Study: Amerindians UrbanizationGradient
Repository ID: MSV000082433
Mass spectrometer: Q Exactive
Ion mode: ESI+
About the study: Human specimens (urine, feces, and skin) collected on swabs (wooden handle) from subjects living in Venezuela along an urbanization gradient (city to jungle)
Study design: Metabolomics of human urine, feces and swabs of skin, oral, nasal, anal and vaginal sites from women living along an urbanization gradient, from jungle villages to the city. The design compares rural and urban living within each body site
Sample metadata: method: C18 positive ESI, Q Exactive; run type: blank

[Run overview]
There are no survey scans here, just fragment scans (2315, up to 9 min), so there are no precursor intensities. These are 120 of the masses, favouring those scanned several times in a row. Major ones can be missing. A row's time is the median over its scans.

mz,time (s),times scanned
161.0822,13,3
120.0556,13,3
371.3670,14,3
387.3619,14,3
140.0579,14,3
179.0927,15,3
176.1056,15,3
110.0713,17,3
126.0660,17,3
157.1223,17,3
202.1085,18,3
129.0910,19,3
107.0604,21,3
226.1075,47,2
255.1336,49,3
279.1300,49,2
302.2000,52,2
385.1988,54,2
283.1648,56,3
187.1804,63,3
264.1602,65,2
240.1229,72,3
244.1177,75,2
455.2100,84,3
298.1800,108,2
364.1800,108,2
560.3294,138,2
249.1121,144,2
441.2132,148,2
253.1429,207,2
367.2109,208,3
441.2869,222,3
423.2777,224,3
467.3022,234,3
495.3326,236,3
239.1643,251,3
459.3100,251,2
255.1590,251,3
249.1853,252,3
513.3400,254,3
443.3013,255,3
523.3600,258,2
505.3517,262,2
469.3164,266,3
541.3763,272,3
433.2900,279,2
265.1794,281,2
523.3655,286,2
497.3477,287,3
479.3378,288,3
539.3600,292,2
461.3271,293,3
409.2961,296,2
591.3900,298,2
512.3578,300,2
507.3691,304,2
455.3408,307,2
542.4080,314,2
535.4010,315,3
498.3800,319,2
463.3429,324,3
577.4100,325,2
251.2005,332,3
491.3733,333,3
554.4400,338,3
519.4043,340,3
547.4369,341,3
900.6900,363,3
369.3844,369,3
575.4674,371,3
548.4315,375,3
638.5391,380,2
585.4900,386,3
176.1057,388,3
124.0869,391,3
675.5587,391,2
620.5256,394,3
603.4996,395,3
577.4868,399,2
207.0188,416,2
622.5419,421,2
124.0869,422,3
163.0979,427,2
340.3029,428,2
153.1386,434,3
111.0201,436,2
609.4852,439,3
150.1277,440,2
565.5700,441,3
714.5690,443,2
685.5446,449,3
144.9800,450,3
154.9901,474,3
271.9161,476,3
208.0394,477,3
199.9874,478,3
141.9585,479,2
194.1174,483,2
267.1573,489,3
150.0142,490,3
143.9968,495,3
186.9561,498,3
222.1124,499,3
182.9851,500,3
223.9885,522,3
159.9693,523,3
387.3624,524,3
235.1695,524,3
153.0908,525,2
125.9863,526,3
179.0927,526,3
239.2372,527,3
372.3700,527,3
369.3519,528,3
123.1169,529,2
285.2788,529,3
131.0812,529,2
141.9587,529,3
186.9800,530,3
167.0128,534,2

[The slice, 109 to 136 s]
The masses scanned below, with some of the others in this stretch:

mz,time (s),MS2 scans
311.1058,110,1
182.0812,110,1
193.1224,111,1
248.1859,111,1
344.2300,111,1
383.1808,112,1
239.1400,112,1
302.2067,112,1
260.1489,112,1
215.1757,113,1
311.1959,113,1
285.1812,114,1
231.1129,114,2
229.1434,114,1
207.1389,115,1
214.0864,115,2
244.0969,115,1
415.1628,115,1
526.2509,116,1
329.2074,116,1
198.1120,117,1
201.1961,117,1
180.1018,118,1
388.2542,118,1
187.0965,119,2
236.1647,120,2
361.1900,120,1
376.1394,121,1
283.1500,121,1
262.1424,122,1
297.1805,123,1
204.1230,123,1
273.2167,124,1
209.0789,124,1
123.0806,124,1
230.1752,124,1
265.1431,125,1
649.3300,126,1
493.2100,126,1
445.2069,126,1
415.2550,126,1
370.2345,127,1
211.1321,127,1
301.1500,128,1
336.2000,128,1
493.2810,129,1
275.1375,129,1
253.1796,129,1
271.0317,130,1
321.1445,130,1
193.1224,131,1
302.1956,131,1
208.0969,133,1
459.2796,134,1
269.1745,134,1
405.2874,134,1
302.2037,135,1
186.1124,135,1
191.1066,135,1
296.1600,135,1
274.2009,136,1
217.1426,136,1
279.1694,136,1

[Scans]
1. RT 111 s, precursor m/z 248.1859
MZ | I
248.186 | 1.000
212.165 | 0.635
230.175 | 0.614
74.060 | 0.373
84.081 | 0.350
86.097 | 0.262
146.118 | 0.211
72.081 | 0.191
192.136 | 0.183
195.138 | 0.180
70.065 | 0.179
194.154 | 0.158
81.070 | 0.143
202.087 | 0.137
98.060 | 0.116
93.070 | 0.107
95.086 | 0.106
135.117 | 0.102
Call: Likely formula C12H25NO4 ([M+H]+, ion C12H26NO4+).
Peaks:
  70.065: C4H8N+
  72.081: C4H10N+
  74.060: C3H8NO+
  81.070: C6H9+
  84.081: C5H10N+
  86.097: C5H12N+
  93.070: C7H9+
  95.086: C7H11+
  98.060: C5H8NO+
  135.117: C10H15+
  146.118: C7H16NO2+
  194.154: C12H20NO+ loss of 3 H2O
  195.138: C12H19O2+ loss of 2 H2O + NH3
  212.165: C12H22NO2+ loss of 2 H2O
  230.175: C12H24NO3+ loss of H2O
  248.186: precursor

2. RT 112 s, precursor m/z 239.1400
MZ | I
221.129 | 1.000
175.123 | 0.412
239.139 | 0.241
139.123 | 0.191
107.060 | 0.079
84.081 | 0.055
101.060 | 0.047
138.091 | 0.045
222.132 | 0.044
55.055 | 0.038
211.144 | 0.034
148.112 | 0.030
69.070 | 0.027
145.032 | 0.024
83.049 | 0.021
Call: Likely formula C12H18N2O3 ([M+H]+, ion C12H19N2O3+).
Peaks:
  84.081: C5H10N+
  101.060: C5H9O2+
  107.060: C6H7N2+
  138.091: C8H12NO+
  139.123: C8H15N2+
  175.123: C11H15N2+ loss of CH2O2 + H2O
  221.129: C12H17N2O2+ loss of H2O
  239.139: precursor

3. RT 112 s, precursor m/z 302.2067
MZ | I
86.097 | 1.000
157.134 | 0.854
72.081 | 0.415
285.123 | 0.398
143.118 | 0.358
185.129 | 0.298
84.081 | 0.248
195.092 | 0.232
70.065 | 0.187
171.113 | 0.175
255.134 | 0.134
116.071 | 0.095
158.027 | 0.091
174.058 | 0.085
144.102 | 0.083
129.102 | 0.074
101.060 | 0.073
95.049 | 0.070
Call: Likely formula C14H27N3O4 ([M+H]+, ion C14H28N3O4+).
Peaks:
  70.065: C4H8N+
  72.081: C4H10N+
  84.081: C5H10N+
  86.097: C5H12N+
  95.049: C6H7O+
  101.060: C5H9O2+
  116.071: C5H10NO2+
  129.102: C6H13N2O+
  143.118: C7H15N2O+
  144.102: C7H14NO2+
  157.134: C8H17N2O+
  171.113: C8H15N2O2+
  185.129: C9H17N2O2+

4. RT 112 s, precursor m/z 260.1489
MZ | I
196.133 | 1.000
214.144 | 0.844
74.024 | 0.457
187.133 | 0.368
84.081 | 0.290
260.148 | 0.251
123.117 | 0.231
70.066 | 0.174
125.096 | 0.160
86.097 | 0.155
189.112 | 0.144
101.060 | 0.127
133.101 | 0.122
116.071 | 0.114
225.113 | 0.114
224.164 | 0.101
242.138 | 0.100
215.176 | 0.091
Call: Likely formula C12H21NO5 ([M+H]+, ion C12H22NO5+).
Peaks:
  70.066: C4H8N+
  74.024: C2H4NO2+
  84.081: C5H10N+
  86.097: C5H12N+
  101.060: C5H9O2+
  116.071: C5H10NO2+
  123.117: C9H15+
  125.096: C8H13O+
  187.133: C10H19O3+ loss of C2H3NO2
  189.112: C9H17O4+ loss of C3H5NO
  196.133: C11H18NO2+ loss of CH2O2 + H2O
  214.144: C11H20NO3+ loss of CH2O2
  225.113: C12H17O4+ loss of H2O + NH3
  242.138: C12H20NO4+ loss of H2O
  260.148: precursor

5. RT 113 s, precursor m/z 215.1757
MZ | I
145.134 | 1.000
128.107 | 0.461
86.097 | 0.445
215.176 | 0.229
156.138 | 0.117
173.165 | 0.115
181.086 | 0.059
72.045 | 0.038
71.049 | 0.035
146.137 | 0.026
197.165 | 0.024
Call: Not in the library, but it fragments like a known compound (CCC(=O)NCCCCCNC(C)=O) offset by +14.0157 = +CH2. So [M+H]+ of C11H22N2O2. Likely change: one more CH2 (methylated form or homolog).
Peaks:
  71.049: C4H7O+
  72.045: C3H6NO+
  86.097: C5H12N+
  128.107: C7H14NO+ loss of C4H9NO
  145.134: C7H17N2O+ loss of C4H6O
  156.138: C9H18NO+ loss of C2H5NO
  173.165: C9H21N2O+ loss of C2H2O
  197.165: C11H21N2O+ loss of H2O
  215.176: precursor

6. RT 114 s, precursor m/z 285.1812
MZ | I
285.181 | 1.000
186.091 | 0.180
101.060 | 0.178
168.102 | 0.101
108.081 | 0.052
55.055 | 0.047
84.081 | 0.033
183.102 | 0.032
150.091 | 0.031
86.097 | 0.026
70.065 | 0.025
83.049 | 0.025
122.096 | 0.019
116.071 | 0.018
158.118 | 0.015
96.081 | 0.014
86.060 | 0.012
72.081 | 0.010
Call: Ion formula probably C14H25N2O4+.
Peaks:
  55.055: C4H7+
  70.065: C4H8N+
  72.081: C4H10N+
  83.049: C5H7O+
  84.081: C5H10N+
  86.060: C4H8NO+
  86.097: C5H12N+
  96.081: C6H10N+
  101.060: C5H9O2+
  108.081: C7H10N+
  116.071: C5H10NO2+
  122.096: C8H12N+
  150.091: C9H12NO+
  158.118: C8H16NO2+
  168.102: C9H14NO2+
  183.102: C10H15O3+
  186.091: C12H12NO+
  285.181: precursor
Structure candidates for C14H24N2O4 [M+H]+, most likely first:
  O=C(O)CCCCN=CCCC=NCCCCC(=O)O (in silico) (0.13)
  something else (0.87)

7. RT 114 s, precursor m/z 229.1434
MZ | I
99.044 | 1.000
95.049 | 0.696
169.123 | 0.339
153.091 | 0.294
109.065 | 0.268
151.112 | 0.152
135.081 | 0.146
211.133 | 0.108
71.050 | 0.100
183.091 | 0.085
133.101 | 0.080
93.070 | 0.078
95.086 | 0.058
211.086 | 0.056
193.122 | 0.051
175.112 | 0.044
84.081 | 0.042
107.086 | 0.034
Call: Likely formula C12H20O4 ([M+H]+, ion C12H21O4+).
Peaks:
  71.050: C4H7O+
  93.070: C7H9+
  95.049: C6H7O+
  95.086: C7H11+
  99.044: C5H7O2+
  109.065: C7H9O+
  135.081: C9H11O+
  151.112: C10H15O+ loss of C2H6O3
  153.091: C9H13O2+ loss of C3H8O2
  169.123: C10H17O2+ loss of C2H4O2
  175.112: C12H15O+ loss of 3 H2O
  193.122: C12H17O2+ loss of 2 H2O
  211.133: C12H19O3+ loss of H2O

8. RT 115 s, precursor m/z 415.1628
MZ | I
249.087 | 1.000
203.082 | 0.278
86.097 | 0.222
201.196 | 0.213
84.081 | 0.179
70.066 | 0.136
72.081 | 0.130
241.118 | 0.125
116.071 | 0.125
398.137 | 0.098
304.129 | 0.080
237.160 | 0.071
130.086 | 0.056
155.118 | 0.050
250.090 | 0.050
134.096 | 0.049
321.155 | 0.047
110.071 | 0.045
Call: Small ions: 116.071 C5H10NO2+, 86.097 C5H12N+, 84.081 C5H10N+, 72.081 C4H10N+, 70.066 C4H8N+. Candidate ion formulas, none certain: C17H27N4O6S+, score 0.31; C20H23N4O6+, score 0.14.

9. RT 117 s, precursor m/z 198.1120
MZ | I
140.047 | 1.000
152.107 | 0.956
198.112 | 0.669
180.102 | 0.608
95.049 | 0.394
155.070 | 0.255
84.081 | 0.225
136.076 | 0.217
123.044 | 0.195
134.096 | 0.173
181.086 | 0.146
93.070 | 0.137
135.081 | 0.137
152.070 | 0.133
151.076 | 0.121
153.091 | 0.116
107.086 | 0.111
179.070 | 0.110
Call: Likely formula C10H15NO3 ([M+H]+, ion C10H16NO3+).
Peaks:
  84.081: C5H10N+
  93.070: C7H9+
  95.049: C6H7O+
  107.086: C8H11+ loss of C2H5NO3
  123.044: C7H7O2+ loss of C3H9NO
  134.096: C9H12N+ loss of CH2O2 + H2O
  135.081: C9H11O+ loss of CH5NO2
  136.076: C8H10NO+ loss of C2H6O2
  140.047: C7H8O3+•
  151.076: C9H11O2+ loss of CH5NO
  152.070: C8H10NO2+ loss of C2H6O
  152.107: C9H14NO+ loss of CH2O2
  153.091: C9H13O2+ loss of CH3NO
  155.070: C8H11O3+ loss of C2H5N
  180.102: C10H14NO2+ loss of H2O
  181.086: C10H13O3+ loss of NH3
  198.112: precursor

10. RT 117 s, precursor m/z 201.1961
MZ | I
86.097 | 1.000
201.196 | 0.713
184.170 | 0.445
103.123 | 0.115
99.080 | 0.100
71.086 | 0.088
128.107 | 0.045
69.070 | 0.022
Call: C11H24N2O, [M+H]+, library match (level 2). SMILES NCCCCCNC(=O)CCCCC.
Peaks:
  69.070: C5H9+
  71.086: C5H11+ from *CCCCC
  86.097: C5H12N+ from *CCCCCN
  99.080: C6H11O+ from *C(=O)CCCCC
  103.123: C5H15N2+ from *NCCCCCN
  128.107: C7H14NO+ from *CNC(=O)CCCCC
  184.170: C11H22NO+ loss of NH3
  201.196: precursor

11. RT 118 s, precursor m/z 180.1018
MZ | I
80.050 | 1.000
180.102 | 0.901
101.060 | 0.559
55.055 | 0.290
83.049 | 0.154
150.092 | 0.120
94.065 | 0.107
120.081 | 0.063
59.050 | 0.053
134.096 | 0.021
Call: The ion is C10H14NO2+.
Peaks:
  55.055: C4H7+
  59.050: C3H7O+
  80.050: C5H6N+
  83.049: C5H7O+ loss of C5H7NO
  94.065: C6H8N+ loss of C4H6O2
  101.060: C5H9O2+ loss of C5H5N
  120.081: C8H10N+ loss of C2H4O2
  150.092: C9H12NO+ loss of CH2O
  180.102: precursor

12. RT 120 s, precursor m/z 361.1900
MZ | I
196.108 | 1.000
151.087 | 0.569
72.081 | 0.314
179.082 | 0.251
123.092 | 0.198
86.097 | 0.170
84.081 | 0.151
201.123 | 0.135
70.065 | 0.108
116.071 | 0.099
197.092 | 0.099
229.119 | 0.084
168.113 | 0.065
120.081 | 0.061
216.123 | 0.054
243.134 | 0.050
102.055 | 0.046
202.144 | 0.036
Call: Small ions: 123.092 C7H11N2+, 120.081 C8H10N+, 116.071 C5H10NO2+, 86.097 C5H12N+, 84.081 C5H10N+, 72.081 C4H10N+, 70.065 C4H8N+. Candidate ion formulas, none certain: C15H29N4O4S+, score 0.09.

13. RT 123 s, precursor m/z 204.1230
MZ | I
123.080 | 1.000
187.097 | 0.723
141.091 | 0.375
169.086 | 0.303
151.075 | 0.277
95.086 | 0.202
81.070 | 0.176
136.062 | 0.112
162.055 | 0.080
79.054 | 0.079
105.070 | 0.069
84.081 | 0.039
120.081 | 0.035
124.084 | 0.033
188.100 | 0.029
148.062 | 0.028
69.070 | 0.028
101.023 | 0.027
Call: The ion is C9H18NO4+.
Peaks:
  79.054: C6H7+
  81.070: C6H9+
  95.086: C7H11+
  105.070: C8H9+
  123.080: C8H11O+
  141.091: C8H13O2+ loss of CH5NO2
  151.075: C9H11O2+ loss of 2 H2O + NH3
  169.086: C9H13O3+ loss of H2O + NH3
  187.097: C9H15O4+ loss of NH3

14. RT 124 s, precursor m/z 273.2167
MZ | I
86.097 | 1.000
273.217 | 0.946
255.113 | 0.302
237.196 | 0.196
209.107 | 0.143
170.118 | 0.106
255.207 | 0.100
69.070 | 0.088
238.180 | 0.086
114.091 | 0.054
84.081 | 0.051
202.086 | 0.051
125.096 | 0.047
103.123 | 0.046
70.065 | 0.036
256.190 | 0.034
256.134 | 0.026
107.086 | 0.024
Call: Likely formula C14H28N2O3 ([M+H]+, ion C14H29N2O3+).
Peaks:
  69.070: C5H9+
  84.081: C5H10N+
  86.097: C5H12N+
  103.123: C5H15N2+
  114.091: C6H12NO+
  125.096: C8H13O+
  170.118: C9H16NO2+
  237.196: C14H25N2O+ loss of 2 H2O
  238.180: C14H24NO2+ loss of H2O + NH3
  255.207: C14H27N2O2+ loss of H2O
  273.217: precursor
Structure candidates for C14H28N2O3 [M+H]+, most likely first:
  NCCCCCNC(=O)CCCCCCCC(=O)O (in silico) (0.20)
  something else (0.80)

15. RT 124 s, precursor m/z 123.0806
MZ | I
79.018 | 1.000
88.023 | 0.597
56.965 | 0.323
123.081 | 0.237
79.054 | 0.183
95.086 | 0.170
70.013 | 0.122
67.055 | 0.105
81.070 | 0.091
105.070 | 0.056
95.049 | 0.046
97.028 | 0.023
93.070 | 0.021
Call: Likely formula C8H10O ([M+H]+, ion C8H11O+).
Peaks:
  67.055: C5H7+ loss of C3H4O
  79.018: C5H3O+ loss of C3H8
  79.054: C6H7+ loss of C2H4O
  81.070: C6H9+ loss of C2H2O
  95.049: C6H7O+ loss of C2H4
  95.086: C7H11+ loss of CO
  105.070: C8H9+ loss of H2O
  123.081: precursor

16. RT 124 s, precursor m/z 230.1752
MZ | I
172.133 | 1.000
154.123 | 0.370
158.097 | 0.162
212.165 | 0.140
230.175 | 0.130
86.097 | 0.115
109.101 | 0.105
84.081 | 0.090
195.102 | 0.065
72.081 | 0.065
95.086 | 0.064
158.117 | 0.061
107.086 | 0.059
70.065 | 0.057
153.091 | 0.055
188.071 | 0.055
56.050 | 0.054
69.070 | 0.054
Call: Likely formula C12H23NO3 ([M+H]+, ion C12H24NO3+).
Peaks:
  56.050: C3H6N+
  69.070: C5H9+
  70.065: C4H8N+
  72.081: C4H10N+
  84.081: C5H10N+
  86.097: C5H12N+
  95.086: C7H11+
  107.086: C8H11+
  109.101: C8H13+
  153.091: C9H13O2+
  154.123: C9H16NO+ loss of C3H8O2
  158.117: C8H16NO2+ loss of C4H8O
  172.133: C9H18NO2+ loss of C3H6O
  212.165: C12H22NO2+ loss of H2O
  230.175: precursor

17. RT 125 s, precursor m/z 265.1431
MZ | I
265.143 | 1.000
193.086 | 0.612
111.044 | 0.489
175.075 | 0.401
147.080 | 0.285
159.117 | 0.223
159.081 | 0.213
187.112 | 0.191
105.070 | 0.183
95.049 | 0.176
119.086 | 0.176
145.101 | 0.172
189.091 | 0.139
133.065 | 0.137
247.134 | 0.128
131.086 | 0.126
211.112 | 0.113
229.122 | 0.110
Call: The ion is C15H21O4+.
Peaks:
  95.049: C6H7O+
  105.070: C8H9+
  111.044: C6H7O2+
  119.086: C9H11+
  131.086: C10H11+
  133.065: C9H9O+
  145.101: C11H13+
  147.080: C10H11O+
  159.081: C11H11O+
  159.117: C12H15+
  175.075: C11H11O2+ loss of C4H10O2
  187.112: C13H15O+ loss of C2H6O3
  189.091: C12H13O2+ loss of C3H8O2
  193.086: C11H13O3+ loss of C4H8O
  211.112: C15H15O+ loss of 3 H2O
  229.122: C15H17O2+ loss of 2 H2O
  247.134: C15H19O3+ loss of H2O
  265.143: precursor

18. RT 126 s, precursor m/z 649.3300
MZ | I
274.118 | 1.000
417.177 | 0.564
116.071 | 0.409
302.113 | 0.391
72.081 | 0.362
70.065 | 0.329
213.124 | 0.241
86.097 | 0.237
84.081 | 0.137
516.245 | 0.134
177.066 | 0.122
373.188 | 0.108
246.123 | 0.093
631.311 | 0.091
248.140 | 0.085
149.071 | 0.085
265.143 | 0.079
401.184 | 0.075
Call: Small ions: 116.071 C5H10NO2+, 86.097 C5H12N+, 84.081 C5H10N+, 72.081 C4H10N+, 70.065 C4H8N+.

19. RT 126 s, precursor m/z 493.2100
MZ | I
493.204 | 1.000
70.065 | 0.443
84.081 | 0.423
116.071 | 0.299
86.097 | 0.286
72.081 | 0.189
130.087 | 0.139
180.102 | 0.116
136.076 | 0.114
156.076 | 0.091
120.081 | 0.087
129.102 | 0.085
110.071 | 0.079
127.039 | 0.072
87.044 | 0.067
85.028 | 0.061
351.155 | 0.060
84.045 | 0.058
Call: Small ions: 156.076 C6H10N3O2+, 120.081 C8H10N+, 116.071 C5H10NO2+, 87.044 C4H7O2+, 86.097 C5H12N+, 85.028 C4H5O2+, 84.081 C5H10N+, 84.045 C4H6NO+, 72.081 C4H10N+, 70.065 C4H8N+. Candidate ion formulas, none certain: C26H29N4O6+, score 0.10.

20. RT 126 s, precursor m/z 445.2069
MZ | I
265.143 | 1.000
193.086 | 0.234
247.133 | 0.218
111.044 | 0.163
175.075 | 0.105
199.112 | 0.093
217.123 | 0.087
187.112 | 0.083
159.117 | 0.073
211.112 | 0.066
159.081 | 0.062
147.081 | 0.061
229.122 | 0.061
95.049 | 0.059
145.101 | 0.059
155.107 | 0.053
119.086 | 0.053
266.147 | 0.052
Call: Level 2: C21H32O10 | [M+H]+ | CC(C=CC1(O)C2(C)COC1(C)CC(OC1OC(CO)C(O)C(O)C1O)C2)=CC(=O)O A positional isomer or stereoisomer could give the same spectrum.
Peaks:
  95.049: C6H7O+
  111.044: C6H7O2+
  119.086: C9H11+
  145.101: C11H13+
  147.081: C10H11O+
  159.081: C11H11O+
  159.117: C12H15+
  175.075: C11H11O2+
  187.112: C13H15O+
  193.086: C11H13O3+
  199.112: C14H15O+
  211.112: C15H15O+
  217.123: C14H17O2+
  229.122: C15H17O2+
  247.133: C15H19O3+
  265.143: C15H21O4+

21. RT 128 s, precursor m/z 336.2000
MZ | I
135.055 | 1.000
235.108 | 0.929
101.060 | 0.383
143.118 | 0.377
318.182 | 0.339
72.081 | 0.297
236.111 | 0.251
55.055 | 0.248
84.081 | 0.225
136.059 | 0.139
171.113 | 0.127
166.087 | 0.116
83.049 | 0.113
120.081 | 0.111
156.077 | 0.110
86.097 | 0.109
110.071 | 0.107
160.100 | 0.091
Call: Ion formula probably C15H30NO7+. A better scan would help confirm this.

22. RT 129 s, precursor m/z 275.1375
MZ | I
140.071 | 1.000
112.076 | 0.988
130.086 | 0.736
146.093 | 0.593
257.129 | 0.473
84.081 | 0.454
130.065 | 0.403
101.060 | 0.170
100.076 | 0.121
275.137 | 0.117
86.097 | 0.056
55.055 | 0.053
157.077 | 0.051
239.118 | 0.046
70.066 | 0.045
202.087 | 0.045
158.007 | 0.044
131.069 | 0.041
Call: Likely formula C15H18N2O3 ([M+H]+, ion C15H19N2O3+).
Peaks:
  55.055: C4H7+
  70.066: C4H8N+
  84.081: C5H10N+
  86.097: C5H12N+
  100.076: C5H10NO+
  101.060: C5H9O2+
  112.076: C6H10NO+
  130.065: C9H8N+
  130.086: C6H12NO2+
  140.071: C7H10NO2+
  157.077: C10H9N2+
  202.087: C12H12NO2+ loss of C3H7NO
  239.118: C15H15N2O+ loss of 2 H2O
  257.129: C15H17N2O2+ loss of H2O
  275.137: precursor
Structure candidates for C15H18N2O3 [M+H]+, most likely first:
  O=C(O)CCCCNCC(=O)c1c[nH]c2ccccc12 (in silico) (0.10)
  something else (0.90)

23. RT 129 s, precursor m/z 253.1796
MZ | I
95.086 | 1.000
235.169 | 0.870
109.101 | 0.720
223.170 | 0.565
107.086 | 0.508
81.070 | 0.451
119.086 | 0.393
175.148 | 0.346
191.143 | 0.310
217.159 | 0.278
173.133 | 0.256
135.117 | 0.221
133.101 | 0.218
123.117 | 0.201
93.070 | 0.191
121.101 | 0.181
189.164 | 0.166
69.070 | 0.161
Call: Likely formula C15H24O3 ([M+H]+, ion C15H25O3+).
Peaks:
  69.070: C5H9+
  81.070: C6H9+
  93.070: C7H9+
  95.086: C7H11+
  107.086: C8H11+
  109.101: C8H13+
  119.086: C9H11+
  123.117: C9H15+
  135.117: C10H15+
  173.133: C13H17+
  175.148: C13H19+ loss of C2H6O3
  189.164: C14H21+ loss of CH2O2 + H2O
  191.143: C13H19O+ loss of C2H6O2
  217.159: C15H21O+ loss of 2 H2O
  223.170: C14H23O2+ loss of CH2O
  235.169: C15H23O2+ loss of H2O

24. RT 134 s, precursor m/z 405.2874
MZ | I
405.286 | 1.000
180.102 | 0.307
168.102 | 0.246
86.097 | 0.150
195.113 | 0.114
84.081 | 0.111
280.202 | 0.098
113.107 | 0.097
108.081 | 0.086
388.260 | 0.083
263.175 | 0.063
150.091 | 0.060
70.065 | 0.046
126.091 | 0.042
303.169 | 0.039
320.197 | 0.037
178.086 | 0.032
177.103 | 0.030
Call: Ion formula probably C22H37N4O3+.
Peaks:
  70.065: C4H8N+
  84.081: C5H10N+
  86.097: C5H12N+
  108.081: C7H10N+
  113.107: C6H13N2+
  126.091: C7H12NO+
  150.091: C9H12NO+
  168.102: C9H14NO2+
  177.103: C10H13N2O+
  178.086: C10H12NO2+
  180.102: C10H14NO2+
  195.113: C10H15N2O2+
  263.175: C15H23N2O2+
  280.202: C15H26N3O2+
  303.169: C17H23N2O3+
  320.197: C17H26N3O3+ loss of C5H11N
  388.260: C22H34N3O3+ loss of NH3
  405.286: precursor

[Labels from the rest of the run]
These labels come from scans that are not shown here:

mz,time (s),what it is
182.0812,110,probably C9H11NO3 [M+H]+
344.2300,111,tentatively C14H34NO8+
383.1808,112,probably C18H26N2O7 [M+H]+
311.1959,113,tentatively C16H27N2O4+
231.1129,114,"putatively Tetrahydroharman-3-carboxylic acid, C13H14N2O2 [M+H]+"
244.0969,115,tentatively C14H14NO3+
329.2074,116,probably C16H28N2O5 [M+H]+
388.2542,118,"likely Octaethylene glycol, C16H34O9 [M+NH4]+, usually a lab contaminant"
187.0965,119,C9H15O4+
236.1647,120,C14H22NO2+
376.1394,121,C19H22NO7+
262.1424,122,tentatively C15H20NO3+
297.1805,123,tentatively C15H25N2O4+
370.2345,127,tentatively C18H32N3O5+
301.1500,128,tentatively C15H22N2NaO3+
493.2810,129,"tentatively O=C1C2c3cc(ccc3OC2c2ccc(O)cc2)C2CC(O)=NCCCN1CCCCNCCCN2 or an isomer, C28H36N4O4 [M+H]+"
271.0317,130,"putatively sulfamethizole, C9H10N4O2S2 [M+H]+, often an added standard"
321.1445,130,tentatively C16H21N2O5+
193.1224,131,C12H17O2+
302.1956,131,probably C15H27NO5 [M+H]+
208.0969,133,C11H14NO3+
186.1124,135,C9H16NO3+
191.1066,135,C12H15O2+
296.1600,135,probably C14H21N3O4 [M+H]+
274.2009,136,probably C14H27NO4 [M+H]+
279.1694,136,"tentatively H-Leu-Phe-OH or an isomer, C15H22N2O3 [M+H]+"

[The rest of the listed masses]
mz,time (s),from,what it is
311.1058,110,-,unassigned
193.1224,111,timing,probably [M+H-2H2O]+ of the molecule that gives 229.1434 (C12H20O4)
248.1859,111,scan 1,probably C12H25NO4 [M+H]+
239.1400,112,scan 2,probably C12H18N2O3 [M+H]+
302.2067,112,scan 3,probably C14H27N3O4 [M+H]+
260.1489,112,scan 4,probably C12H21NO5 [M+H]+
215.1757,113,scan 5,probably C11H22N2O2 [M+H]+
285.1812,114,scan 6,tentatively C14H25N2O4+
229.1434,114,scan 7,probably C12H20O4 [M+H]+
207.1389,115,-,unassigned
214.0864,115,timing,probably [M+H-NH3]+ of the molecule that gives 231.1129 (putatively Tetrahydroharman-3-carboxylic acid)
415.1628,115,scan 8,unassigned
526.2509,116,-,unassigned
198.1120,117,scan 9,probably C10H15NO3 [M+H]+
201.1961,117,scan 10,"putatively CCCCCC(=O)NCCCCCN, C11H24N2O [M+H]+"
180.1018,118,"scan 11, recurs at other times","C10H14NO2+ (perhaps background, or a peak's tail)"
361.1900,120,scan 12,unassigned
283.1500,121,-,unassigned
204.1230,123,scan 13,C9H18NO4+
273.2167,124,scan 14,probably C14H28N2O3 [M+H]+
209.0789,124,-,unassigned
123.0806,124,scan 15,probably C8H10O [M+H]+
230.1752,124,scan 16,probably C12H23NO3 [M+H]+
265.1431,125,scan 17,C15H21O4+
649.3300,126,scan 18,unassigned
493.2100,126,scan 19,unassigned
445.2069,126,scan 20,"putatively CC(C=CC1(O)C2(C)COC1(C)CC(OC1OC(CO)C(O)C(O)C1O)C2)=CC(=O)O or an isomer, C21H32O10 [M+H]+"
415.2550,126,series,"likely a PEG-type polymer or detergent, one of a series with steps of C2H4O"
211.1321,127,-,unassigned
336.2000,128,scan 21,tentatively C15H30NO7+
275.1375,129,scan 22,probably C15H18N2O3 [M+H]+
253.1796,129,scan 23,probably C15H24O3 [M+H]+
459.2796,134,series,"likely a PEG-type polymer or detergent, one of a series with steps of C2H4O"
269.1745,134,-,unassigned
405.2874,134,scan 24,tentatively C22H37N4O3+
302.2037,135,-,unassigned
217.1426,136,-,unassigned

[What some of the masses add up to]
- At 114 s, 2 masses probably come from one molecule, putatively Tetrahydroharman-3-carboxylic acid (C13H14N2O2): 231.1129 [M+H]+ and 214.0864 [M+H-NH3]+.
- At 114 s, 2 masses probably come from one molecule, C12H20O4: 229.1434 [M+H]+ and 193.1224 [M+H-2H2O]+.